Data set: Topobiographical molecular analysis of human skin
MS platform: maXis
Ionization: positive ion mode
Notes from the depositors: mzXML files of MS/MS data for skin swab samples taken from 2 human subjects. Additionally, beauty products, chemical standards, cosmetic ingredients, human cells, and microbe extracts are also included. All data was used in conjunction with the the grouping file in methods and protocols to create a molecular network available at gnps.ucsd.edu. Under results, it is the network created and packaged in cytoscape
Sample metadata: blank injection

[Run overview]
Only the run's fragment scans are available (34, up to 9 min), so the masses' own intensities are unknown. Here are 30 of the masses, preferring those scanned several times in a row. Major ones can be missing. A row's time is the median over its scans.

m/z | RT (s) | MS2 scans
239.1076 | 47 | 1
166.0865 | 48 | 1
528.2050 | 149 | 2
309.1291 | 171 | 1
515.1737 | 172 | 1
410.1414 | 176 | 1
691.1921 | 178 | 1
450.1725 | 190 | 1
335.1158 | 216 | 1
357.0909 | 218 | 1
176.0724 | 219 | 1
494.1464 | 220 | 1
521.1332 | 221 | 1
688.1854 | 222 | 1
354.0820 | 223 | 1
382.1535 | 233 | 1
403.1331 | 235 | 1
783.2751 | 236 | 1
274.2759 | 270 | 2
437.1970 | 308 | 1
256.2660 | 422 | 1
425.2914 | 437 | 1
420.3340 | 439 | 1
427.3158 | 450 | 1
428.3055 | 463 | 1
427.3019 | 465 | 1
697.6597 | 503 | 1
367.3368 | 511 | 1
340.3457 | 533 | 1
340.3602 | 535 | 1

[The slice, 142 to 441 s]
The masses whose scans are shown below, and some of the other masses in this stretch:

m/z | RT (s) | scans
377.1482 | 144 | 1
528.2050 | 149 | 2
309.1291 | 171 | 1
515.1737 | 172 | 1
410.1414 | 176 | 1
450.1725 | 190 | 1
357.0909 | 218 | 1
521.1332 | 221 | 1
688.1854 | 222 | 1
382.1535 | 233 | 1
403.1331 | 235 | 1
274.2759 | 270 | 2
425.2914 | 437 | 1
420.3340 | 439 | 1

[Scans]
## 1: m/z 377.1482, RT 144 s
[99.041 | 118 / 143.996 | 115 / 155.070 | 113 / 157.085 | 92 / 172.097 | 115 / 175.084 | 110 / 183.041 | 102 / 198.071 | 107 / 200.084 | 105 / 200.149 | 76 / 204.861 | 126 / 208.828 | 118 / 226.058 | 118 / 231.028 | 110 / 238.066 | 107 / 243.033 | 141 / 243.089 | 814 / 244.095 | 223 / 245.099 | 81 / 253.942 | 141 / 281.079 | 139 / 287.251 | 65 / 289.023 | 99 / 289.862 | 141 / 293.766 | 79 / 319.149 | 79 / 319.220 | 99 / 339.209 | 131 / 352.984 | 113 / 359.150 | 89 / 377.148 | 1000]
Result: [M+H]+ of C17H20N4O6; best candidate, uncertain: Riboflavin, Cc1cc2nc3c(=O)[nH]c(=O)nc-3n(CC(O)C(O)C(O)CO)c2cc1C. Confidence 0.58.
Peak formulas, by exact mass: 155.070 = C8H11O3+ | 157.085 = C8H13O3+ | 172.097 = C8H14NO3+ | 175.084 = C10H11N2O+ | 198.071 = C4H12N3O6+ (C13H9N lost) | 200.084 = C4H14N3O6+ (C13H7N lost) | 231.028 = C12H7O5+ (C5H14N4O lost) | 243.033 = C7H7N4O6+ (C10H14 lost) | 243.089 = C12H11N4O2+ (C5H10O4 lost)
Chance of each structure for C17H20N4O6 [M+H]+: Riboflavin, Cc1cc2nc3c(=O)[nH]c(=O)nc-3n(CC(O)C(O)C(O)CO)c2cc1C: 58% | none of these: 42%

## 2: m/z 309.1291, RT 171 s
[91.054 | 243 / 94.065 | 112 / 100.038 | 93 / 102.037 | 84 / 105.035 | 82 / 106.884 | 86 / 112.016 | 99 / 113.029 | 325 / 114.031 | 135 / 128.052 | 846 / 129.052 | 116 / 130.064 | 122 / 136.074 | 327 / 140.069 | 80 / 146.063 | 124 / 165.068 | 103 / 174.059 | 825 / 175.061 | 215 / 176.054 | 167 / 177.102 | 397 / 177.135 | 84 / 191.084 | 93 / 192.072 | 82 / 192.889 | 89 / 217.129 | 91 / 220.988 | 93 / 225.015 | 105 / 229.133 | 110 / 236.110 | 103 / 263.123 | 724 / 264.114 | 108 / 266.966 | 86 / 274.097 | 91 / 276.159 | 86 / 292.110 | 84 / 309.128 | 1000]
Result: [M+H]+ of C15H20N2O3S, probably benzylpenilloic acid, CC1(C)SC(CNC(=O)Cc2ccccc2)NC1C(=O)O. Confidence 0.72.
Peak formulas, by exact mass: 91.054 = C7H7+ benzyl/tropylium | 94.065 = C6H8N+ | 100.038 = C4H6NO2+ | 102.037 = C4H8NS+ | 105.035 = C4H9OS+ | 128.052 = C6H10NS+ (C9H11NO3 lost) | 129.052 = C6H9O3+ (C9H12N2S lost) | 130.064 = C9H8N+ (C6H13NO3S lost) | 136.074 = C8H10NO+ from *NC(=O)Cc1ccccc1 | 140.069 = C7H10NO2+ (C8H11NOS lost) | 146.063 = C6H12NOS+ (C9H9NO2 lost) | 174.059 = C7H12NO2S+ from *CC1NC(C(=O)O)C(C)(C)S1 | 176.054 = C10H10NS+ (C5H11NO3 lost) | 177.102 = C10H13N2O+ (C5H8O2S lost) | 191.084 = C7H15N2O2S+ from *NCC1NC(C(=O)O)C(C)(C)S1 | 236.110 = C13H18NOS+ (C2H3NO2 lost) | 309.128 = C15H21N2O3S+ (precursor)
Chance of each structure for C15H20N2O3S [M+H]+: benzylpenilloic acid, CC1(C)SC(CNC(=O)Cc2ccccc2)NC1C(=O)O: 72% | none of these: 28%

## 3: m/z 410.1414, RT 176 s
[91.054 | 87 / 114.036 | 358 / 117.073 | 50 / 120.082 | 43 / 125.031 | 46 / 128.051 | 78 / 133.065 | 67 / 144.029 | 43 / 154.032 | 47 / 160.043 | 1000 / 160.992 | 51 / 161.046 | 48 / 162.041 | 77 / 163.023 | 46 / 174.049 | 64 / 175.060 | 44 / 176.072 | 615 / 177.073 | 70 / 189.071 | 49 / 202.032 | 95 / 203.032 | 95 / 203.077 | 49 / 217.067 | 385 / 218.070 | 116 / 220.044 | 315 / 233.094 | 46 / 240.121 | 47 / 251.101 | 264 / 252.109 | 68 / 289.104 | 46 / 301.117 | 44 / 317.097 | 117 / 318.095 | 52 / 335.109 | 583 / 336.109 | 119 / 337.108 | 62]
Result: Ion C18H24N3O6S+, likely [M+H]+ of C18H23N3O6S; structure open. Confidence 0.88.
Peak formulas, by exact mass: 91.054 = C7H7+ | 114.036 = C5H8NS+ | 117.073 = C6H13S+ | 128.051 = C6H10NS+ | 133.065 = C9H9O+ | 144.029 = C5H6NO4+ | 154.032 = C7H8NOS+ | 160.043 = C6H10NO2S+ | 163.023 = C5H7O6+ | 175.060 = C7H11O5+ | 176.072 = C7H14NO2S+ | 220.044 = C11H10NO2S+ (C7H14N2O4 lost) | 240.121 = C12H18NO4+ (C6H6N2O2S lost) | 251.101 = C12H15N2O4+ (C6H9NO2S lost) | 289.104 = C16H17O5+ (C2H7N3OS lost) | 337.108 = C17H21O5S+ (CH3N3O lost)
Chance of each structure for C18H23N3O6S [M+H]+: CC1(C)SC(C(NC(=O)Cc2ccccc2)C(=O)NCC(=O)O)NC1C(=O)O (in silico): 22% | none of these: 78%

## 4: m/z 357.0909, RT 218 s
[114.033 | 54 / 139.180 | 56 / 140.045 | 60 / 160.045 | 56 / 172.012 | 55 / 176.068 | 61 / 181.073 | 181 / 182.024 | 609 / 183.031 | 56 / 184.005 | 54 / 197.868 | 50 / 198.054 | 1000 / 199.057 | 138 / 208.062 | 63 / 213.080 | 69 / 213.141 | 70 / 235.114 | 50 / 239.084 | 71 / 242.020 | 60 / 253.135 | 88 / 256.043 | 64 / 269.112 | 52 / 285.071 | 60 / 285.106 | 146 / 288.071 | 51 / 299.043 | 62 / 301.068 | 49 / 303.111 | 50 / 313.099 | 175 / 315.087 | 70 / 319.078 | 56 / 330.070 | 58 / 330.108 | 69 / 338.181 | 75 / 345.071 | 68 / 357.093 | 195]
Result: Tentatively Penicillin G, CC1(C)SC2C(NC(=O)Cc3ccccc3)C(=O)N2C1C(=O)O or a related isomer (C16H18N2O4S, [M+Na]+). Confidence 0.58.
Peak formulas, by exact mass: 140.045 = C8H7NNa+ | 184.005 = C7H6NO3S+ (C9H12NNaO lost) | 253.135 = C16H17N2O+ (HNaO3S lost) | 256.043 = C14H10NO2S+ | 285.071 = C15H13N2O2S+ | 299.043 = C13H12N2NaO3S+ (C3H6O lost) | 313.099 = C15H18N2NaO2S+ (CO2 lost)

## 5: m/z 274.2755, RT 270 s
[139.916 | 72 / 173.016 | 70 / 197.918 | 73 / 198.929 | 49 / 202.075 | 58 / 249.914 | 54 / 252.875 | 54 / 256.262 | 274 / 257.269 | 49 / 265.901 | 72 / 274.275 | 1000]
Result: Best ion formula, uncertain: C16H36NO2+.

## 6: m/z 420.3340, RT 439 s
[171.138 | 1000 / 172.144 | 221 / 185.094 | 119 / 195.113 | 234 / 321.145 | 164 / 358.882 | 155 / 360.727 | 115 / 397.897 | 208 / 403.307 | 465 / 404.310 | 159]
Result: [M+NH4]+ of C22H42O6; best candidate, uncertain: Triethylene glycol bis(2-ethylhexanoate), CCCCC(CC)C(=O)OCCOCCOCCOC(=O)C(CC)CCCC. Confidence 0.69.
Peak formulas, by exact mass: 171.138 = C10H19O2+ | 185.094 = C13H13O+ | 403.307 = C22H43O6+ (NH3 lost)
Chance of each structure for C22H42O6 [M+NH4]+: Triethylene glycol bis(2-ethylhexanoate), CCCCC(CC)C(=O)OCCOCCOCCOC(=O)C(CC)CCCC: 69% | none of these: 31%

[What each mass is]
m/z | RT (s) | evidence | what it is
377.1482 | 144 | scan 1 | tentatively Riboflavin, C17H20N4O6 [M+H]+
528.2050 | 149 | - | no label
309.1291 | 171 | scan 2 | likely benzylpenilloic acid, C15H20N2O3S [M+H]+
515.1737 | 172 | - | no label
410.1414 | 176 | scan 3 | probably C18H23N3O6S [M+H]+
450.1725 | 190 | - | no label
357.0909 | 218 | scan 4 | tentatively Penicillin G or an isomer, C16H18N2O4S [M+Na]+
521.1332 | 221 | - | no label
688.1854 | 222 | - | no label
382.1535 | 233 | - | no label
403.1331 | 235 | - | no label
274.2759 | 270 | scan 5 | tentatively C16H36NO2+
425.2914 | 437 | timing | probably [M+Na]+ of the molecule that gives 420.3340 (tentatively Triethylene glycol bis(2-ethylhexanoate)), usually a lab contaminant
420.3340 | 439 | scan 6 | tentatively Triethylene glycol bis(2-ethylhexanoate), C22H42O6 [M+NH4]+, usually a lab contaminant

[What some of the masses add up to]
- At 439 s, 2 masses probably come from one molecule, tentatively Triethylene glycol bis(2-ethylhexanoate) (C22H42O6), usually a lab contaminant: 420.3340 [M+NH4]+ and 425.2914 [M+Na]+.